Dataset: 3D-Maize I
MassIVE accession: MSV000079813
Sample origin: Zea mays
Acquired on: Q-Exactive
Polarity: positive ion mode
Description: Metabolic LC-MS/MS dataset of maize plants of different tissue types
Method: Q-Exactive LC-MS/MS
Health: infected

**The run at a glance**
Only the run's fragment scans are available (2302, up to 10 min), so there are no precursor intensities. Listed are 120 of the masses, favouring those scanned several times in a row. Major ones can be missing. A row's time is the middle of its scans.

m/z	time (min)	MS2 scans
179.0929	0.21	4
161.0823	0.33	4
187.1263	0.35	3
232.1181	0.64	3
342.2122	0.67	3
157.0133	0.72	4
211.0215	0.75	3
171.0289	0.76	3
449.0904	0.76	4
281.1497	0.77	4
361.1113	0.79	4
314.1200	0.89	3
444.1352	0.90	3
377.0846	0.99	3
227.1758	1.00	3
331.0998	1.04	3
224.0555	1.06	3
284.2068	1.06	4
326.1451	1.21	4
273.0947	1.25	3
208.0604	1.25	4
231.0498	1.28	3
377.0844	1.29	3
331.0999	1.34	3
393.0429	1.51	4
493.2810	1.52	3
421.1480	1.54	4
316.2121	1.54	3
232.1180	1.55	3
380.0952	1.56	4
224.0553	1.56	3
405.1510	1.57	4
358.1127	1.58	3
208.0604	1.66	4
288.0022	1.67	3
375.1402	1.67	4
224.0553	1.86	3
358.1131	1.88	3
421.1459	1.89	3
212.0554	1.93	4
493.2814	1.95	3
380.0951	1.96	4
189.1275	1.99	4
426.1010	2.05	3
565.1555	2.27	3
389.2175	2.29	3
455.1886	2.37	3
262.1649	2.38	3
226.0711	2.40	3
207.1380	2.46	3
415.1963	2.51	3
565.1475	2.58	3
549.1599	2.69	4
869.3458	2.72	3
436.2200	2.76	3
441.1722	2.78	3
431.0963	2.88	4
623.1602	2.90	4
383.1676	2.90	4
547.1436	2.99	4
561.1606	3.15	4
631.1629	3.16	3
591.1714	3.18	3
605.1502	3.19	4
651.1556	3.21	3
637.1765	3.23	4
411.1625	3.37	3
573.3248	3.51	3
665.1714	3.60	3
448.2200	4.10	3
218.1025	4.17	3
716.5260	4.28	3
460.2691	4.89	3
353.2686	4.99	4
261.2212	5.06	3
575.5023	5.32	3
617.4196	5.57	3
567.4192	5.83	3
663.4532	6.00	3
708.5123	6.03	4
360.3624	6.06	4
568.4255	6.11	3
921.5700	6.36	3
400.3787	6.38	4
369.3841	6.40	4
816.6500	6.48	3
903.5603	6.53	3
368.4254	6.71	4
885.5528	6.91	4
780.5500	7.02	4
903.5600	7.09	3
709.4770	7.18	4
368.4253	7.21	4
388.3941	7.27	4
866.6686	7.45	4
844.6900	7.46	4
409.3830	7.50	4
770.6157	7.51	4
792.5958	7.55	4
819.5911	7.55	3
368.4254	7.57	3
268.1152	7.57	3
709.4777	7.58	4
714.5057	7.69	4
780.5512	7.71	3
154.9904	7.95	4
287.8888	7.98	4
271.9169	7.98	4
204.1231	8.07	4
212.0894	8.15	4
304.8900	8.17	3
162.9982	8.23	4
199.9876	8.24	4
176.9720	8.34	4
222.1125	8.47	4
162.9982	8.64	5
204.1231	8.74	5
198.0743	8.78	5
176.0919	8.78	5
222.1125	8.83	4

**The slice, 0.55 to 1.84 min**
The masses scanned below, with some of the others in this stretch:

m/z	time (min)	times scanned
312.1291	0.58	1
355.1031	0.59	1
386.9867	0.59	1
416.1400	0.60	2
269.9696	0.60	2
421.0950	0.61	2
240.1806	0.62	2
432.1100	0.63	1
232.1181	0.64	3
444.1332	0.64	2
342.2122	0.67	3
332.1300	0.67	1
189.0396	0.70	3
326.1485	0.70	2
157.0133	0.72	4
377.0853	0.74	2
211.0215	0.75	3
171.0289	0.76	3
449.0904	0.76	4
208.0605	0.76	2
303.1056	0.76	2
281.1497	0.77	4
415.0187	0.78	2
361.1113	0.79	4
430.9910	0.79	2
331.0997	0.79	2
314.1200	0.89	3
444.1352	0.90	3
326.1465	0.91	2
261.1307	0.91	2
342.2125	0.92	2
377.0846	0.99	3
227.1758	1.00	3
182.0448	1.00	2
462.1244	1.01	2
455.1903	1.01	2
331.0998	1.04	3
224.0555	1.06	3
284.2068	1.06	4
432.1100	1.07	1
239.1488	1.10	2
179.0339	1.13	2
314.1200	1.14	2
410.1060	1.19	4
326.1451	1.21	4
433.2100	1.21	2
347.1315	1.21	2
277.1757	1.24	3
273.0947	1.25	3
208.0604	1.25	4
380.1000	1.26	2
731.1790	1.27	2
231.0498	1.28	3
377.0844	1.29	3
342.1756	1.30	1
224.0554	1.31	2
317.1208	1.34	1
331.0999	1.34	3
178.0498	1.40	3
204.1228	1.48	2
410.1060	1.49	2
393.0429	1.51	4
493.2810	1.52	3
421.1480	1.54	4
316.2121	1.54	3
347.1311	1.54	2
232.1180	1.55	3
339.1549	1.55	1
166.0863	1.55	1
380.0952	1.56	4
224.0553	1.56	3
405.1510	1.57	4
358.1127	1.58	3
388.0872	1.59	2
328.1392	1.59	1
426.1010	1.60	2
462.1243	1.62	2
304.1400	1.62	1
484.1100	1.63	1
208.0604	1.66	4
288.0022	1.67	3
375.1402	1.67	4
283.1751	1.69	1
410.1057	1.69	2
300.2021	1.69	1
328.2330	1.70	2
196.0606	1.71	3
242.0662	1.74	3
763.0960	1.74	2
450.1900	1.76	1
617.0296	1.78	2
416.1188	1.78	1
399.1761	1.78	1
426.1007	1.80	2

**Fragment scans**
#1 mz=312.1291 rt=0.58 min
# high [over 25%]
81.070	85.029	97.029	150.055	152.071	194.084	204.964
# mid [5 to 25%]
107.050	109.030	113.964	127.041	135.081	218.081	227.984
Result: Small ions: 107.050 C7H7O+, 97.029 C5H5O2+, 85.029 C4H5O2+, 81.070 C6H9+.

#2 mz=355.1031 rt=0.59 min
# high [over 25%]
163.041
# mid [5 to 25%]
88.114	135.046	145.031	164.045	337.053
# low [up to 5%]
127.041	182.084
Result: Best ion formula, uncertain: C16H19O9+. This ion alone may not settle the call. Much of the strong signal is not assigned to this ion.

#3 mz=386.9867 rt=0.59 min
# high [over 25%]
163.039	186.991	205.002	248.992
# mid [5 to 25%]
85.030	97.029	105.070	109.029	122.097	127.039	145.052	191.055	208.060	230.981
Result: Small ions: 127.039 C6H7O3+, 122.097 C8H12N+, 109.029 C6H5O2+, 105.070 C8H9+, 97.029 C5H5O2+.

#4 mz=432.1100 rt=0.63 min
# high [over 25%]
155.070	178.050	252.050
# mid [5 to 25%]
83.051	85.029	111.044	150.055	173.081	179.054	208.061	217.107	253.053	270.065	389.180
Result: Small ions: 111.044 C6H7O2+, 85.029 C4H5O2+.

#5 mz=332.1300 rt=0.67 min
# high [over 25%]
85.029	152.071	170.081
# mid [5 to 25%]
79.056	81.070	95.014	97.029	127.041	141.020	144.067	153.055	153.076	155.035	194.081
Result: Small ions: 153.055 C8H9O3+, 97.029 C5H5O2+, 85.029 C4H5O2+, 81.070 C6H9+.

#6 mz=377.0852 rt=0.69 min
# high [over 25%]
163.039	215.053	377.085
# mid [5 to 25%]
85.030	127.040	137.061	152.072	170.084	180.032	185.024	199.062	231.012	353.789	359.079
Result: Tentatively Chlorogenic Acid, O=C(C=Cc1ccc(O)c(O)c1)OC1CC(O)(C(=O)O)CC(O)C1O or a related isomer (C16H18O9, [M+Na]+).
Ranked candidates for C16H18O9 [M+Na]+: 0.15 Chlorogenic Acid, O=C(C=Cc1ccc(O)c(O)c1)OC1CC(O)(C(=O)O)CC(O)C1O; 0.04 O=C(C=Cc1ccc(O)c(O)c1)OC1CC(O)CC(O)(C(=O)O)C1O; 0.04 1-Caffeoylquinic acid, O=C(C=Cc1ccc(O)c(O)c1)OC1(C(=O)O)CC(O)C(O)C(O)C1; 0.77 other

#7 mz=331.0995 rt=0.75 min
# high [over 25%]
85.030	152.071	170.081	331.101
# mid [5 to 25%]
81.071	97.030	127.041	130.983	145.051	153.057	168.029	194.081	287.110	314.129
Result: Mass differences fit CO2 to 287.110. Best ion formula, uncertain: C12H20NaO9+. This ion alone may not settle the call. Much of the strong signal is not assigned to this ion.

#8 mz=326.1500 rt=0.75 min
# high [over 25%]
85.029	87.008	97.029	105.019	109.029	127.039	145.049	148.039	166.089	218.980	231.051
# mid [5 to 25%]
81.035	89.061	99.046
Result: Small ions: 127.039 C6H7O3+, 109.029 C6H5O2+, 105.019 C3H5O4+, 97.029 C5H5O2+, 85.029 C4H5O2+.

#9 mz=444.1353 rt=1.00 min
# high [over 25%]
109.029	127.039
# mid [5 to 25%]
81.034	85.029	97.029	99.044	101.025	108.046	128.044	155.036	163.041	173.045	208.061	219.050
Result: C15H26NO14+; most likely C15H22O14 as [M+NH4]+. No structure assigned. Likely class: Organooxygen compounds.

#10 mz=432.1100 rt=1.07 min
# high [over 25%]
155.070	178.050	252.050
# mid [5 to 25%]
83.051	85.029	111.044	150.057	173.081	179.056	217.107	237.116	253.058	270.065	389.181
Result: Small ions: 111.044 C6H7O2+, 85.029 C4H5O2+.

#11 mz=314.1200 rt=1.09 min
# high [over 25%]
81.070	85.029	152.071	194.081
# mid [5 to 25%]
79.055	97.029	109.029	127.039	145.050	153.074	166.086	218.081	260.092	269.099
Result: Small ions: 127.039 C6H7O3+, 97.029 C5H5O2+, 85.029 C4H5O2+, 81.070 C6H9+, 79.055 C6H7+. Ranked ion formulas (unconfirmed): C18H17FNO3+, score 0.14.

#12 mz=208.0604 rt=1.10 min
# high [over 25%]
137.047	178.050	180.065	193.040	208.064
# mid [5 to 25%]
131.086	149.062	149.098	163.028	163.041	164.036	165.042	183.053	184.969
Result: Mass differences fit CO to 180.065, CH2O to 178.050.

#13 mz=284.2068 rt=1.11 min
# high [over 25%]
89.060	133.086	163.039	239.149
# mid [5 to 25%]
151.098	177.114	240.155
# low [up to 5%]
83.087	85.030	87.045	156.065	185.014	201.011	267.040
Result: Mass differences fit C2H7N to 239.149. [M+NH4]+ of C12H26O6; best candidate, uncertain: 3,6,9,12,15-Pentaoxaheptadecan-1-ol, CCOCCOCCOCCOCCOCCO. Likely class: Organooxygen compounds.
Ranked candidates for C12H26O6 [M+NH4]+: 0.53 3,6,9,12,15-Pentaoxaheptadecan-1-ol, CCOCCOCCOCCOCCOCCO; 0.47 other

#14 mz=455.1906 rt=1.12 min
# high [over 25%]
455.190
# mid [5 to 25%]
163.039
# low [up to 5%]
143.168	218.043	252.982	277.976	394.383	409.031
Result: [M+Na]+ of C20H32O10; best candidate, uncertain: 1,4,7,14,17,20-hexaoxacyclohexacosane-8,13,21,26-tetrone, O=C1CCCCC(=O)OCCOCCOC(=O)CCCCC(=O)OCCOCCO1. This ion alone may not settle the call.

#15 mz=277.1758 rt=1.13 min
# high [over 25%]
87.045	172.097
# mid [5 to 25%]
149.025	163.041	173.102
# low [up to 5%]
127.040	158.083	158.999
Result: Best ion formula, uncertain: C12H25N2O5+.

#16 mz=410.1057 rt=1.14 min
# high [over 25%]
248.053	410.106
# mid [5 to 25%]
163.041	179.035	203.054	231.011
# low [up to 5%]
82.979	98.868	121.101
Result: Mass differences fit C6H10O5 to 248.053. Best ion formula, uncertain: C16H21NNaO10+.

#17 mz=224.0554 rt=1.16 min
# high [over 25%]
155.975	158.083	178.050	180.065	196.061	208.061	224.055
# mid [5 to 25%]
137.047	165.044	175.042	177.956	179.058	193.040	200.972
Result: Mass differences fit CO to 196.061, CO2 to 180.065, CH2O2 to 178.050. Best ion formula, uncertain: C10H10NO5+.

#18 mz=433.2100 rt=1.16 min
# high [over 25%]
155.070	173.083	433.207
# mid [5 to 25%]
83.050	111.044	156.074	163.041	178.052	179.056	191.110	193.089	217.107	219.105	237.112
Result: Small ions: 111.044 C6H7O2+, 83.050 C5H7O+.

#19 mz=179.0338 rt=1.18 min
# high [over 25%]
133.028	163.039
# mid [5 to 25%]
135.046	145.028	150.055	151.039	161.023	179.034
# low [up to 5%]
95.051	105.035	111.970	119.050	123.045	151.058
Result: Mass differences fit CH2O2 to 133.028. C9H7O4+; most likely C9H6O4 as [M+H]+. No structure assigned.

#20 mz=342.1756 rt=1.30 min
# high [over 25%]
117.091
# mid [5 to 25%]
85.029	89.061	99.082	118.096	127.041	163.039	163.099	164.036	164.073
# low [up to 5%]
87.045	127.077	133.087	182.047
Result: C13H28NO9+; most likely C13H24O9 as [M+NH4]+. No structure assigned. This scan alone may not settle the call.

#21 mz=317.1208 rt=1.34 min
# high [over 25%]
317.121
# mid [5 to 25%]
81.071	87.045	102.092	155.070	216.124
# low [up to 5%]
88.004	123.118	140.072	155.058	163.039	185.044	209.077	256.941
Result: C12H22NaO8+; most likely C12H22O8 as [M+Na]+. No structure assigned.

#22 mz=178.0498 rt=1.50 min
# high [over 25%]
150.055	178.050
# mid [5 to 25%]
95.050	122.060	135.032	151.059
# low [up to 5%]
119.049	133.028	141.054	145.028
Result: Ion formula C9H8NO3+; adduct and structure open.

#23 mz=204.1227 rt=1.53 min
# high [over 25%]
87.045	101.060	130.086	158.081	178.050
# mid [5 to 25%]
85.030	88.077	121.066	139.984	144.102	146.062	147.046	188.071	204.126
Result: Ion formula C9H18NO4+; adduct and structure open. Likely class: Carboxylic acids and derivatives.

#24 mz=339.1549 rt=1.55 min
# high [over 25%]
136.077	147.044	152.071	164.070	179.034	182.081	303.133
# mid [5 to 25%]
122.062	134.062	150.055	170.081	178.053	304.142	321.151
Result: Mass differences fit 2 H2O to 303.133. Best ion formula, uncertain: C16H23N2O6+.

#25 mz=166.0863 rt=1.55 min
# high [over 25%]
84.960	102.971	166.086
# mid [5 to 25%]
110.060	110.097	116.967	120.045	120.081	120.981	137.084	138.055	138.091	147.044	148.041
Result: Mass differences fit CO to 138.091, C2H4 to 138.055, CH2O2 to 120.081, C2H6O to 120.045. C9H12NO2+; most likely C9H11NO2 as [M+H]+. No structure assigned.

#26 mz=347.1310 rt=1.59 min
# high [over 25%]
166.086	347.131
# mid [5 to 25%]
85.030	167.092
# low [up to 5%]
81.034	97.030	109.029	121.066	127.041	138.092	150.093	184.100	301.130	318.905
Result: Small ions: 109.029 C6H5O2+, 81.034 C5H5O+.

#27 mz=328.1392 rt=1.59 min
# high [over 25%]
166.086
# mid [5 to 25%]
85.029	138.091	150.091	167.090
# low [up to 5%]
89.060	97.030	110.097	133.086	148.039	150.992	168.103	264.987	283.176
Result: Mass differences fit C6H10O5 to 166.086. Best ion formula, uncertain: C15H22NO7+.

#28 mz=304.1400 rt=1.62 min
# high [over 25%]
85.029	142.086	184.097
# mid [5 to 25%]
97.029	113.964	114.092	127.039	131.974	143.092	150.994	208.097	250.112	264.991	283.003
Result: Mass differences fit C6H10O5 to 142.086. C13H22NO7+; most likely C13H21NO7 as [M+H]+. No structure assigned. This scan alone may not settle the call.

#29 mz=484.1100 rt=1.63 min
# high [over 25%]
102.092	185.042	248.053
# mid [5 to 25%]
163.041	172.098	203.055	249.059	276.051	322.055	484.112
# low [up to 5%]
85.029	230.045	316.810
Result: Small ions: 172.098 C8H14NO3+, 102.092 C5H12NO+.

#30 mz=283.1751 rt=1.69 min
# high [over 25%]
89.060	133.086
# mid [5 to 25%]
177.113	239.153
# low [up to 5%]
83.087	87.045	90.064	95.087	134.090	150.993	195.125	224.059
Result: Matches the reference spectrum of Hexaethylene glycol. Formula C12H26O7, ion [M+H]+, structure OCCOCCOCCOCCOCCOCCO.

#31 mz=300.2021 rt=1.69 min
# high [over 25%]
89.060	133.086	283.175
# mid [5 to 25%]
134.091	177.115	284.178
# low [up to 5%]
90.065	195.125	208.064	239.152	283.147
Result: Comes out with scan 30, and together they fit one molecule, C12H26O7, as [M+H]+ there and [M+NH4]+ here. Best structure, with high confidence: Hexaethylene glycol, OCCOCCOCCOCCOCCOCCO (C12H26O7, [M+NH4]+). Likely class: Organooxygen compounds.
Ranked candidates for C12H26O7 [M+NH4]+: 0.94 Hexaethylene glycol, OCCOCCOCCOCCOCCOCCO; 0.06 other

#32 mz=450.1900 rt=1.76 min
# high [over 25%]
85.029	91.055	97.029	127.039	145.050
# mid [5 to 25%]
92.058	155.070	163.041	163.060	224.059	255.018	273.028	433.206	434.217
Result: Small ions: 127.039 C6H7O3+, 97.029 C5H5O2+, 91.055 C7H7+, 85.029 C4H5O2+. Ranked ion formulas (unconfirmed): C18H32N3O8S+, score 0.35.

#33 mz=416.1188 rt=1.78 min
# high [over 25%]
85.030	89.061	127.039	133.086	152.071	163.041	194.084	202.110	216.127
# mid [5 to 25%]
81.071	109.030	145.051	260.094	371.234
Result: Small ions: 145.051 C7H5N4+, 133.086 C6H13O3+.

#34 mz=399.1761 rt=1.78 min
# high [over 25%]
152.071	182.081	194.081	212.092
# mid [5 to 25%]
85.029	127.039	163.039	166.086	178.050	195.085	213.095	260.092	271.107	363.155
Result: C18H27N2O8+; most likely C18H26N2O8 as [M+H]+. No structure assigned.

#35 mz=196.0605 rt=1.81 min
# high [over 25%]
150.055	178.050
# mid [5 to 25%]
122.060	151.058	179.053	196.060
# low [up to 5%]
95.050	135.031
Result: Ion formula C9H10NO4+; adduct and structure open.

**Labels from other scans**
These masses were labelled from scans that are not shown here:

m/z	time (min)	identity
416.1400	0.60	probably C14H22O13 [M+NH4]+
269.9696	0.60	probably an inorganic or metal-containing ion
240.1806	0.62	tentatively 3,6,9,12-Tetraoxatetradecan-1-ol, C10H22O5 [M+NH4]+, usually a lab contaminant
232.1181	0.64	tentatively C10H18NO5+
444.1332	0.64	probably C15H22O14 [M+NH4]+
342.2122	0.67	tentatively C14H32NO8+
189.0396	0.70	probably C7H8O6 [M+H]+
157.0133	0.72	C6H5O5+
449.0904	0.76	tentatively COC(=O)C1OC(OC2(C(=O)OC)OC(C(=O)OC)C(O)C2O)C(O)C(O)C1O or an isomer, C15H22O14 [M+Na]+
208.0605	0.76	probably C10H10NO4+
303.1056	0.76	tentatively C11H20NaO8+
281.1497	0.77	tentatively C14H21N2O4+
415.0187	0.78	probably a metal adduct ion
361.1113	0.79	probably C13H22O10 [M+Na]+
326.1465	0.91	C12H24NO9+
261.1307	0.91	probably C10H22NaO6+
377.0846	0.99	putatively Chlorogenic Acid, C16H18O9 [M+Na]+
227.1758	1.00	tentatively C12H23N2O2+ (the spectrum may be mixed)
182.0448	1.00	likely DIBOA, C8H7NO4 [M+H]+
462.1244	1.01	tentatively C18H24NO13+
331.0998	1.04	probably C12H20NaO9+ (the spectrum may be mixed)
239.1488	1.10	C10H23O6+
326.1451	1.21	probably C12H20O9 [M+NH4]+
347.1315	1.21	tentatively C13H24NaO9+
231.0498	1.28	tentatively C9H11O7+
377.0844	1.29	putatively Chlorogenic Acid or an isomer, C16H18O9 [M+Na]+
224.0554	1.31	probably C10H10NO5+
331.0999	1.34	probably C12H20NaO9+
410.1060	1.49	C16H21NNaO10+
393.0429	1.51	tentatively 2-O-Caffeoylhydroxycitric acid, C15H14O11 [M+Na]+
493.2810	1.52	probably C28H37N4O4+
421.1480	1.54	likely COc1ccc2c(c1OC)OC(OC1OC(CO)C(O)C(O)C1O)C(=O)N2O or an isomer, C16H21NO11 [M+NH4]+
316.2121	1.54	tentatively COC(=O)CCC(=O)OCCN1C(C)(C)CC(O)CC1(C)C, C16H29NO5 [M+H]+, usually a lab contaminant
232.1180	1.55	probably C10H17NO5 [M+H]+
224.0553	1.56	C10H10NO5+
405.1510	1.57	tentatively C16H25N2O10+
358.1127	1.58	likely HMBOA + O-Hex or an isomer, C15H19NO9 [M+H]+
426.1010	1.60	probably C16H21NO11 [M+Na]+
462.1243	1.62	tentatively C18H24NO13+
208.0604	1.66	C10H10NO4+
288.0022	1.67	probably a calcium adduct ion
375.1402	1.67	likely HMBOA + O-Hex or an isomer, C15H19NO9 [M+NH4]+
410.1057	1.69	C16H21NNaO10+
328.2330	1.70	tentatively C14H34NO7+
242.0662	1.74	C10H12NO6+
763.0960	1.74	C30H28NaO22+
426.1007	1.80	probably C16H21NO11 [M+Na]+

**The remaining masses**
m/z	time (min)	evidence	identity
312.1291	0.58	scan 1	unassigned
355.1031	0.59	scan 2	tentatively C16H19O9+ (the spectrum may be mixed)
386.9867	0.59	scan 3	unassigned
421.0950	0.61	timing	probably [M+Na]+ of the molecule that gives 416.1400 (C14H22O13)
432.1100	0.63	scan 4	unassigned
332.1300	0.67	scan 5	unassigned
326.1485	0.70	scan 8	unassigned
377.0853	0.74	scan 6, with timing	tentatively Chlorogenic Acid or an isomer, C16H18O9 [M+Na]+, though it may just be [M+K]+ of the molecule that gives 361.1113 (C13H22O10)
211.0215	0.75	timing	probably [M+Na]+ of the molecule that gives 189.0396 (C7H8O6)
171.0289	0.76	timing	probably [M+H-H2O]+ of the molecule that gives 189.0396 (C7H8O6)
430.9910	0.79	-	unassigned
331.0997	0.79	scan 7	tentatively C12H20NaO9+ (the spectrum may be mixed)
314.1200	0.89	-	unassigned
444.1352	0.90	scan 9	probably C15H22O14 [M+NH4]+
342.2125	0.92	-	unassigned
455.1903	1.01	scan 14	tentatively 1,4,7,14,17,20-hexaoxacyclohexacosane-8,13,21,26-tetrone, C20H32O10 [M+Na]+, usually a lab contaminant
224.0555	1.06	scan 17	tentatively C10H10NO5+
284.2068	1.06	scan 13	tentatively 3,6,9,12,15-Pentaoxaheptadecan-1-ol, C12H26O6 [M+NH4]+, usually a lab contaminant
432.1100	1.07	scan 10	unassigned
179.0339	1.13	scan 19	probably C9H6O4 [M+H]+
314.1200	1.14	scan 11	unassigned
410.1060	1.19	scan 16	tentatively C16H21NNaO10+
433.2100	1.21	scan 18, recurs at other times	unassigned (perhaps background, or a peak's tail)
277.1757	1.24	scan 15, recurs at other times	tentatively C12H25N2O5+ (perhaps background, or a peak's tail)
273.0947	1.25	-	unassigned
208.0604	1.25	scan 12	unassigned
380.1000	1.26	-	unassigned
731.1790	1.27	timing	probably [2M+Na]+ of the molecule that gives 377.0844 (putatively Chlorogenic Acid or an isomer)
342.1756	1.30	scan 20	probably C13H24O9 [M+NH4]+
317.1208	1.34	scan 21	probably C12H22O8 [M+Na]+
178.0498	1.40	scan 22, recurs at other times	C9H8NO3+ (perhaps background, or a peak's tail)
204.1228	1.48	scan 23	C9H18NO4+
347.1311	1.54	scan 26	unassigned
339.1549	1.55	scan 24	tentatively C16H23N2O6+
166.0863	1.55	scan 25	probably C9H11NO2 [M+H]+
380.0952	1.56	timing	probably [M+Na]+ of the molecule that gives 358.1127 (likely HMBOA + O-Hex or an isomer)
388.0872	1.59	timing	probably [M+NH4]+ of the molecule that gives 393.0429 (tentatively 2-O-Caffeoylhydroxycitric acid)
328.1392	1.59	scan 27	tentatively C15H22NO7+
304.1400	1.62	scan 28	probably C13H21NO7 [M+H]+
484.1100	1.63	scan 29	unassigned
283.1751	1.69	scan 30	putatively Hexaethylene glycol, C12H26O7 [M+H]+, usually a lab contaminant
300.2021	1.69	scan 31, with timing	probably [M+NH4]+ of the molecule that gives 283.1751 (putatively Hexaethylene glycol), usually a lab contaminant
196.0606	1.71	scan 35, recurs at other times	C9H10NO4+ (perhaps background, or a peak's tail)
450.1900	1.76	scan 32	unassigned
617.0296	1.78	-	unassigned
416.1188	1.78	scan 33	unassigned
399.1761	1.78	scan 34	probably C18H26N2O8 [M+H]+

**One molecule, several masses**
- At 0.60 min, 2 masses probably come from one molecule, C14H22O13: 416.1400 [M+NH4]+ and 421.0950 [M+Na]+.
- At 0.70 min, 3 masses probably come from one molecule, C7H8O6: 189.0396 [M+H]+, 211.0215 [M+Na]+ and 171.0289 [M+H-H2O]+.
- At 1.29 min, 2 masses probably come from one molecule, putatively Chlorogenic Acid or an isomer (C16H18O9): 377.0844 [M+Na]+ and 731.1790 [2M+Na]+.
- At 1.51 min, 2 masses probably come from one molecule, tentatively 2-O-Caffeoylhydroxycitric acid (C15H14O11): 393.0429 [M+Na]+ and 388.0872 [M+NH4]+.
- At 1.58 min, 2 masses probably come from one molecule, likely HMBOA + O-Hex or an isomer (C15H19NO9): 358.1127 [M+H]+ and 380.0952 [M+Na]+.
- At 1.69 min, 2 masses probably come from one molecule, putatively Hexaethylene glycol (C12H26O7), usually a lab contaminant: 283.1751 [M+H]+ and 300.2021 [M+NH4]+.